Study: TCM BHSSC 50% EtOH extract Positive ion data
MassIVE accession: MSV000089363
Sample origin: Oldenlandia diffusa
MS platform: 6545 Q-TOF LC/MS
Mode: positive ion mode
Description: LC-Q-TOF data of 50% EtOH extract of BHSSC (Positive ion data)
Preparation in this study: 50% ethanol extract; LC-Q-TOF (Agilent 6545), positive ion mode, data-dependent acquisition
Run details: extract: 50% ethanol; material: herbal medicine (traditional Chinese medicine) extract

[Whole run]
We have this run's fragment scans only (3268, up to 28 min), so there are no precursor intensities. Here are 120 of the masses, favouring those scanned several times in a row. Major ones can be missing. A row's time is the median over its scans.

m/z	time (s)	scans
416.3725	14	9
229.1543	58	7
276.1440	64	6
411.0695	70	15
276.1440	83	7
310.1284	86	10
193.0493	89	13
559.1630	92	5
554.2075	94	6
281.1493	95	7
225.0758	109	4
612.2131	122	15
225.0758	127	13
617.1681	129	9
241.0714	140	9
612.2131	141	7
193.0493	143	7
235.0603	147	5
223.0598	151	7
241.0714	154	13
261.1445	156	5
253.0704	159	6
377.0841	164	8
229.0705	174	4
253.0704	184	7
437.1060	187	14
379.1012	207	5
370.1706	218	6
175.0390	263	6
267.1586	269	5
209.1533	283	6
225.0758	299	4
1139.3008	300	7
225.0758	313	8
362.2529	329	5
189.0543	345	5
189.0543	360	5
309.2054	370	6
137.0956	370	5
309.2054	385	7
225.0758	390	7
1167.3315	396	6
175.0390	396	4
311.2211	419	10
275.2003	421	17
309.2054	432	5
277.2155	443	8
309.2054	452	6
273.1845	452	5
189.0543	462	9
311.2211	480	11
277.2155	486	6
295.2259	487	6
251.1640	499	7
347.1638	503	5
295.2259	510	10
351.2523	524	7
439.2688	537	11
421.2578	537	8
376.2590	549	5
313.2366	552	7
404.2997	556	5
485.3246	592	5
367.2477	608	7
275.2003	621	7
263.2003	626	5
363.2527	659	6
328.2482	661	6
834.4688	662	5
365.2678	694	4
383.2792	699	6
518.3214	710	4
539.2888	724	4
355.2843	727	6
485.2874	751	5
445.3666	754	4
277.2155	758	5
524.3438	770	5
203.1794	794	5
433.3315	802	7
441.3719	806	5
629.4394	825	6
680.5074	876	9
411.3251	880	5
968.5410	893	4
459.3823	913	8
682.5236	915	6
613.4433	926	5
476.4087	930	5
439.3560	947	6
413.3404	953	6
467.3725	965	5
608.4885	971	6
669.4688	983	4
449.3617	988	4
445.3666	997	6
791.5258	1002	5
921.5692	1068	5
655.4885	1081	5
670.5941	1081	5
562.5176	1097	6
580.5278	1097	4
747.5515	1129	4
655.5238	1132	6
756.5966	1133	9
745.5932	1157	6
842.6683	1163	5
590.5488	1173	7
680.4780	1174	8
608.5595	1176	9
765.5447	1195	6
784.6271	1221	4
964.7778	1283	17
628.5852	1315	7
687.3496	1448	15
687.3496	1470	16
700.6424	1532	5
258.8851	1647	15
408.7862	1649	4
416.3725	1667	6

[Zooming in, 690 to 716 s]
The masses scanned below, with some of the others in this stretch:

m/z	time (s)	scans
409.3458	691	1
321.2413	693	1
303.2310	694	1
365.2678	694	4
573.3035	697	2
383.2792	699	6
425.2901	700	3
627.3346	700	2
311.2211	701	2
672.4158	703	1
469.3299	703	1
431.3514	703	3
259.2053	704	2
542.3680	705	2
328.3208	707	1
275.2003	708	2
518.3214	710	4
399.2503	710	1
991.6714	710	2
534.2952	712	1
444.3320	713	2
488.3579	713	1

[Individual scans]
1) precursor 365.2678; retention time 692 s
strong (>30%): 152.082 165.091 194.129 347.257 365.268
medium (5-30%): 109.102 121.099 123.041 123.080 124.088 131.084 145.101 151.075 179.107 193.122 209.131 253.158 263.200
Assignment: Ion formula C22H37O4+; adduct and structure open.
Peak formulas, by exact mass: 365.268 = precursor | 347.257 = C22H35O3+ loss of H2O | 263.200 = C17H27O2+ | 194.129 = C12H18O2+• | 179.107 = C11H15O2+ | 165.091 = C10H13O2+ | 152.082 = C9H12O2+• | 151.075 = C9H11O2+ | 145.101 = C11H13+ | 131.084 = C10H11+ | 123.080 = C8H11O+

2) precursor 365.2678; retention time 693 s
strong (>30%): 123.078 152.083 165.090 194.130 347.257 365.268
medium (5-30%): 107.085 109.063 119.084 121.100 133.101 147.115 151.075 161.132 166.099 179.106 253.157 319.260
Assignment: Likely formula C22H36O4 ([M+H]+, ion C22H37O4+).
Peak formulas, by exact mass: 365.268 = precursor | 347.257 = C22H35O3+ loss of H2O | 194.130 = C12H18O2+• | 179.106 = C11H15O2+ | 166.099 = C10H14O2+• | 165.090 = C10H13O2+ | 161.132 = C12H17+ | 152.083 = C9H12O2+• | 151.075 = C9H11O2+ | 147.115 = C11H15+ | 119.084 = C9H11+ | 107.085 = C8H11+

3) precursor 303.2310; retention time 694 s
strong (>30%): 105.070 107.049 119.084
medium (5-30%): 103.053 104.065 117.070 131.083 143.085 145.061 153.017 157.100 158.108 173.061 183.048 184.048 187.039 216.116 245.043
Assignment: Likely formula C20H30O2 ([M+H]+, ion C20H31O2+).
Ranked candidates for C20H30O2 [M+H]+: Methyl-1-testosterone, CC12C=CC(=O)CC1CCC1C2CCC2(C)C1CCC2(C)O, p=0.17 | Metenolone, CC1=CC(=O)CC2CCC3C4CCC(O)C4(C)CCC3C12C, p=0.09 | none of these, p=0.74
Peak formulas, by exact mass: 158.108 = C12H14+• | 157.100 = C12H13+ | 143.085 = C11H11+ | 119.084 = C9H11+ | 117.070 = C9H9+ | 107.049 = C7H7O+ | 105.070 = C8H9+ | 103.053 = C8H7+

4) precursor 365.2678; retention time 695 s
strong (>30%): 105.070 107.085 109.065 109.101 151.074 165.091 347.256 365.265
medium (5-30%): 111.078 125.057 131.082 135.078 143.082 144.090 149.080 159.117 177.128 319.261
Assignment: Ion formula C22H37O4+; adduct and structure open.
Ranked candidates: misoprostol, CCCCC(C)(O)CC=CC1C(O)CC(=O)C1CCCCCCC(=O)OC as [M+H-H2O]+, p=0.24 | CCCCC(C)(O)CC=CC1C=CC(=O)C1CCCCCCC(=O)OC as [M+H]+, p=0.14 | CCCCC(C)(O)CC=CC1=C(CCCCCCC(=O)OC)C(=O)CC1 as [M+H]+, p=0.11 | none of these, p=0.51
Peak formulas, by exact mass: 365.265 = precursor | 347.256 = C22H35O3+ loss of H2O | 319.261 = C21H35O2+ loss of CH2O2 | 165.091 = C10H13O2+ | 151.074 = C9H11O2+ | 149.080 = C6H13O4+ | 109.101 = C8H13+ | 109.065 = C7H9O+ | 107.085 = C8H11+ | 105.070 = C8H9+

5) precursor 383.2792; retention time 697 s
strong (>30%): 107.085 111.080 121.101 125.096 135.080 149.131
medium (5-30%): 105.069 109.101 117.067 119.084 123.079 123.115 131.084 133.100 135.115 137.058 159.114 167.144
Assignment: Tentative composition C22H39O5+.
Peak formulas, by exact mass: 149.131 = C11H17+ | 137.058 = C8H9O2+ | 135.080 = C9H11O+ | 131.084 = C10H11+ | 125.096 = C8H13O+ | 123.115 = C9H15+ | 123.079 = C8H11O+ | 119.084 = C9H11+ | 111.080 = C7H11O+ | 109.101 = C8H13+ | 107.085 = C8H11+ | 105.069 = C8H9+

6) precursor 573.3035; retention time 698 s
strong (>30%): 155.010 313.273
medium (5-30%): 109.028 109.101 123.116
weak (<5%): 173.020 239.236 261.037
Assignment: Likely the lipid LPI 16:0 (C25H49O12P, [M+H]+).
Peak formulas, by exact mass: 313.273 = C19H37O3+ | 155.010 = C3H8O5P+ | 123.116 = C9H15+ | 109.101 = C8H13+ | 109.028 = C6H5O2+

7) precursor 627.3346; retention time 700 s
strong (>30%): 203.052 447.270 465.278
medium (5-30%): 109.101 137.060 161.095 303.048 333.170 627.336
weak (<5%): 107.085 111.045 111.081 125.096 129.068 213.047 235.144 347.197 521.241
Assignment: Likely formula C30H52O12 ([M+Na]+, ion C30H52NaO12+).
Ranked candidates for C30H52O12 [M+Na]+: CCCCCC=CCC=CCCCCCCCC(=O)OCC1(OC2OC(CO)C(O)C(O)C2O)OC(CO)C(O)C1O, p=0.16 | CCCCCC=CCC=CCCCCCCCC(=O)OCC1OC(CO)(OC2OC(CO)C(O)C(O)C2O)C(O)C1O, p=0.05 | CCCCCC=CCC=CCCCCCCCC(=O)C1(O)C(O)C(CO)OC(OC2(CO)OC(CO)C(O)C2O)C1O, p=0.04 | CCCCCC=CCC=CCCCCCCCC(=O)OCC1OC(OC2(CO)OC(CO)C(O)C2O)C(O)C(O)C1O, p=0.04 | CCCCCC=CCC=CCCCCCCCC(=O)OC1C(O)C(CO)OC1(CO)OC1OC(CO)C(O)C(O)C1O, p=0.03 | none of these, p=0.68
Peak formulas, by exact mass: 627.336 = precursor | 465.278 = C24H42NaO7+ | 447.270 = C24H40NaO6+ | 303.048 = C15H11O7+ | 203.052 = C6H12NaO6+ | 161.095 = C11H13O+ | 137.060 = C8H9O2+ | 111.081 = C7H11O+ | 109.101 = C8H13+ | 107.085 = C8H11+

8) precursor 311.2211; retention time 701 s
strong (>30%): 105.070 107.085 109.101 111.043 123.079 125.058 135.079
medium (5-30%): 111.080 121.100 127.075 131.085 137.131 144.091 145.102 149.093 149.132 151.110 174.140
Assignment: Likely formula C18H30O4 ([M+H]+, ion C18H31O4+).
Peak formulas, by exact mass: 174.140 = C13H18+• | 151.110 = C10H15O+ | 149.132 = C11H17+ | 137.131 = C10H17+ | 135.079 = C9H11O+ | 131.085 = C10H11+ | 127.075 = C7H11O2+ | 123.079 = C8H11O+ | 111.080 = C7H11O+ | 111.043 = C6H7O2+ | 109.101 = C8H13+ | 107.085 = C8H11+ | 105.070 = C8H9+

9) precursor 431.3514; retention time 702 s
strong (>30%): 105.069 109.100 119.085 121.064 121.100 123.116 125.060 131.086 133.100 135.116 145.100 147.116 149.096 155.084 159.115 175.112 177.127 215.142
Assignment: Ion formula C28H47O3+; adduct and structure open.
Peak formulas, by exact mass: 215.142 = C15H19O+ | 177.127 = C12H17O+ | 159.115 = C12H15+ | 149.096 = C10H13O+ | 147.116 = C11H15+ | 145.100 = C11H13+ | 135.116 = C10H15+ | 125.060 = C7H9O2+ | 123.116 = C9H15+ | 121.064 = C8H9O+ | 119.085 = C9H11+ | 105.069 = C8H9+

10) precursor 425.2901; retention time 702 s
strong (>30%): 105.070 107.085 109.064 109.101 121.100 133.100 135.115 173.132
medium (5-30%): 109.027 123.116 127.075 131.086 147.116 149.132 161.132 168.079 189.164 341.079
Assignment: Small ions: 173.132 C13H17+, 161.132 C12H17+, 149.132 C11H17+, 147.116 C11H15+, 127.075 C7H11O2+, 123.116 C9H15+, 109.101 C8H13+, 109.064 C7H9O+, 107.085 C8H11+, 105.070 C8H9+. Formula candidates: C25H37N4O2+, score 0.15; C24H41O6+, score 0.10.

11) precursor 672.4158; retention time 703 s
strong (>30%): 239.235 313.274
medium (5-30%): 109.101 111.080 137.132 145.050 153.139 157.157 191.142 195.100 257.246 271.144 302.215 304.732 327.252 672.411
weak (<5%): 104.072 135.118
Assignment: Tentative composition C31H62NO14+.

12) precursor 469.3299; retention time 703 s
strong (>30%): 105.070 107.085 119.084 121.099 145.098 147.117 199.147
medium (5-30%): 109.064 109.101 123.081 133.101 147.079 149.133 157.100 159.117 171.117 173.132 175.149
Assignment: Ion formula C30H45O4+; adduct and structure open.
Peak formulas, by exact mass: 199.147 = C15H19+ | 173.132 = C13H17+ | 157.100 = C12H13+ | 147.117 = C11H15+ | 147.079 = C10H11O+ | 123.081 = C8H11O+ | 109.101 = C8H13+ | 109.064 = C7H9O+ | 107.085 = C8H11+ | 105.070 = C8H9+

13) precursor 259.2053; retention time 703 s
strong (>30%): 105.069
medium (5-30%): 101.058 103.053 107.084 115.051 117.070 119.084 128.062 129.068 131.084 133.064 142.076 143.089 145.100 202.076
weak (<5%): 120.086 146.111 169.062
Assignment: Ion formula C18H27O+; adduct and structure open. Likely class: Prenol lipids.
Peak formulas, by exact mass: 145.100 = C11H13+ | 142.076 = C11H10+• | 133.064 = C9H9O+ | 131.084 = C10H11+ | 129.068 = C10H9+ | 128.062 = C10H8+• | 119.084 = C9H11+ | 117.070 = C9H9+ | 107.084 = C8H11+ | 105.069 = C8H9+

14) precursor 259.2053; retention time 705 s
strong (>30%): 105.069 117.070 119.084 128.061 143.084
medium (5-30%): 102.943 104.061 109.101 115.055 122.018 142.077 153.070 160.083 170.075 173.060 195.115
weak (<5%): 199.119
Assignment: Ion formula C18H27O+; adduct and structure open.
Peak formulas, by exact mass: 143.084 = C11H11+ | 142.077 = C11H10+• | 128.061 = C10H8+• | 119.084 = C9H11+ | 117.070 = C9H9+ | 109.101 = C8H13+ | 105.069 = C8H9+ | 104.061 = C8H8+•

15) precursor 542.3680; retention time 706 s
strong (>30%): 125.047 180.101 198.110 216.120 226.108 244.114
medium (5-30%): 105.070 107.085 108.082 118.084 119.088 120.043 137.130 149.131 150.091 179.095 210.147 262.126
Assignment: Small ions: 150.091 C9H12NO+, 149.131 C11H17+, 107.085 C8H11+, 105.070 C8H9+.

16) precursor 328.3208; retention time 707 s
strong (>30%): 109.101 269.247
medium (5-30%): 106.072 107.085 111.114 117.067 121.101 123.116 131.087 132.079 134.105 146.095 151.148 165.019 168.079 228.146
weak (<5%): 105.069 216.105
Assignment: Tentative composition C20H42NO2+.
Peak formulas, by exact mass: 269.247 = C17H33O2+ loss of C3H9N | 151.148 = C11H19+ | 123.116 = C9H15+ | 109.101 = C8H13+ | 107.085 = C8H11+

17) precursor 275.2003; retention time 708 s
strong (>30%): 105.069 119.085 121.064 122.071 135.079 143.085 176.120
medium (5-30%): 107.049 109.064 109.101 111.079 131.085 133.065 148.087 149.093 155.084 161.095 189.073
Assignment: Ion formula C18H27O2+; adduct and structure open.
Peak formulas, by exact mass: 161.095 = C11H13O+ | 148.087 = C10H12O+• | 143.085 = C11H11+ | 133.065 = C9H9O+ | 131.085 = C10H11+ | 122.071 = C8H10O+• | 121.064 = C8H9O+ | 119.085 = C9H11+ | 111.079 = C7H11O+ | 109.101 = C8H13+ | 109.064 = C7H9O+ | 107.049 = C7H7O+ | 105.069 = C8H9+

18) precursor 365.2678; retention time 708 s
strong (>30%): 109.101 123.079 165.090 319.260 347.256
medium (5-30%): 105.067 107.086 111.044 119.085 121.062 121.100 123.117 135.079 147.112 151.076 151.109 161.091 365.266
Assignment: Ion formula C22H37O4+; adduct and structure open.
Ranked candidates for C22H36O4 [M+H]+: CCCCC(C)(O)CC=CC1C=CC(=O)C1CCCCCCC(=O)OC, p=0.19 | CCCCC(C)(O)CC=CC1=C(CCCCCCC(=O)OC)C(=O)CC1, p=0.07 | none of these, p=0.74
Peak formulas, by exact mass: 365.266 = precursor | 347.256 = C22H35O3+ loss of H2O | 165.090 = C10H13O2+ | 151.076 = C9H11O2+ | 135.079 = C9H11O+ | 123.117 = C9H15+ | 119.085 = C9H11+ | 111.044 = C6H7O2+ | 109.101 = C8H13+

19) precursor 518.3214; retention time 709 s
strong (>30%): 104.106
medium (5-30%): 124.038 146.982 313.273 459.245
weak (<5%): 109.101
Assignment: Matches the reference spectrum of LPC 16:0: C24H50NO7P, ion [M+Na]+. (lysophosphatidylcholine).
Peak formulas, by exact mass: 459.245 = C21H41NaO7P+ loss of C3H9N | 313.273 = C19H37O3+ | 146.982 = C2H5NaO4P+ | 109.101 = C8H13+ | 104.106 = C5H14NO+

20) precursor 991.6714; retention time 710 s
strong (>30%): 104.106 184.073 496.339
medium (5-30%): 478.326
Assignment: Comes out with scan 19, and together they fit one molecule, C24H50NO7P, as [M+Na]+ there and [2M+H]+ here. So this ion is probably C48H101N2O14P2+.
Peak formulas, by exact mass: 478.326 = C24H49NO6P+ | 184.073 = C5H15NO4P+ | 104.106 = C5H14NO+

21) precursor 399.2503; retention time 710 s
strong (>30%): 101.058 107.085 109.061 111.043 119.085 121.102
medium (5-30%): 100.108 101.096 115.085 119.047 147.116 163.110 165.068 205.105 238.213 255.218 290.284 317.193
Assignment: Small ions: 147.116 C11H15+, 119.085 C9H11+, 107.085 C8H11+.

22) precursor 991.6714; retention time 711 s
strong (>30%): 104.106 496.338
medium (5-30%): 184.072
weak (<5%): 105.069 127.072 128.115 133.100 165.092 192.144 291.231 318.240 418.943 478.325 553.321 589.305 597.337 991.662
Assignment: Elutes with scan 19, and together they fit one molecule, C24H50NO7P, as [M+Na]+ there and [2M+H]+ here. That would make the ion C48H101N2O14P2+.
Peak formulas, by exact mass: 991.662 = precursor | 184.072 = C5H15NO4P+ | 104.106 = C5H14NO+

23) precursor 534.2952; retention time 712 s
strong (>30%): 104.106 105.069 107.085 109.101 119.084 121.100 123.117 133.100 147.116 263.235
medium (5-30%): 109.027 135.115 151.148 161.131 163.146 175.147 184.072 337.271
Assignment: Appears at about the same time as scan 19, and together they fit one molecule, C24H50NO7P, as [M+Na]+ there and [M+K]+ here. Going by this scan only: Small ions: 161.131 C12H17+, 151.148 C11H19+, 147.116 C11H15+, 123.117 C9H15+, 109.101 C8H13+, 107.085 C8H11+.

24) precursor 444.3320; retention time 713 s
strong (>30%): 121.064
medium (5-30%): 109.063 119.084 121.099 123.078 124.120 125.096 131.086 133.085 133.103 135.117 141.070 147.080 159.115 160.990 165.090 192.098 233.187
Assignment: Small ions: 141.070 C11H9+, 121.064 C8H9O+.

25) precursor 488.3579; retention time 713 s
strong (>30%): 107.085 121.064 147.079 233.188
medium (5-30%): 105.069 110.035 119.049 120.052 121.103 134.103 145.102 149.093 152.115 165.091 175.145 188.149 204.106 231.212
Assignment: Small ions: 121.064 C8H9O+, 107.085 C8H11+, 105.069 C8H9+.

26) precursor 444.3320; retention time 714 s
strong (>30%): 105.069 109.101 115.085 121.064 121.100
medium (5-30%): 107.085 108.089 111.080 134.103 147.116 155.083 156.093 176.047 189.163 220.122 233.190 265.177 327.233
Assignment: Small ions: 147.116 C11H15+, 111.080 C7H11O+, 109.101 C8H13+, 107.085 C8H11+, 105.069 C8H9+. Formula candidates: C24H46NO6+, score 0.09.

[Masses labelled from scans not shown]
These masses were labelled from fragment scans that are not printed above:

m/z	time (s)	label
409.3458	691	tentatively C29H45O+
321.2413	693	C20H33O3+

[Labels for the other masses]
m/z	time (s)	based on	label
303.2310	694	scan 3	probably C20H30O2 [M+H]+
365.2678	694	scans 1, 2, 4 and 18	probably C22H36O4 [M+H]+
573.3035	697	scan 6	likely LPI 16:0, C25H49O12P [M+H]+
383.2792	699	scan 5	tentatively C22H39O5+
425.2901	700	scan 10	unlabelled
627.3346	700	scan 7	probably C30H52O12 [M+Na]+
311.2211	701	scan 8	probably C18H30O4 [M+H]+
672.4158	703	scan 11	tentatively C31H62NO14+
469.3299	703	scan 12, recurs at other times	C30H45O4+ (perhaps background, or a peak's tail)
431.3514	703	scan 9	C28H47O3+
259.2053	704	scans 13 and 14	C18H27O+
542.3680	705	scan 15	unlabelled
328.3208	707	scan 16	tentatively C20H42NO2+
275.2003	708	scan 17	C18H27O2+
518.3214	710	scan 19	putatively LPC 16:0, C24H50NO7P [M+Na]+
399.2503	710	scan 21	unlabelled
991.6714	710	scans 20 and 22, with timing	probably [2M+H]+ of the molecule that gives 518.3214 (putatively LPC 16:0)
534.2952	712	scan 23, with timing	probably [M+K]+ of the molecule that gives 518.3214 (putatively LPC 16:0)
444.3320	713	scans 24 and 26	unlabelled
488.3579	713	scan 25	unlabelled

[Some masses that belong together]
- At 710 s, 3 masses probably come from one molecule, putatively LPC 16:0 (C24H50NO7P): 518.3214 [M+Na]+, 534.2952 [M+K]+ and 991.6714 [2M+H]+.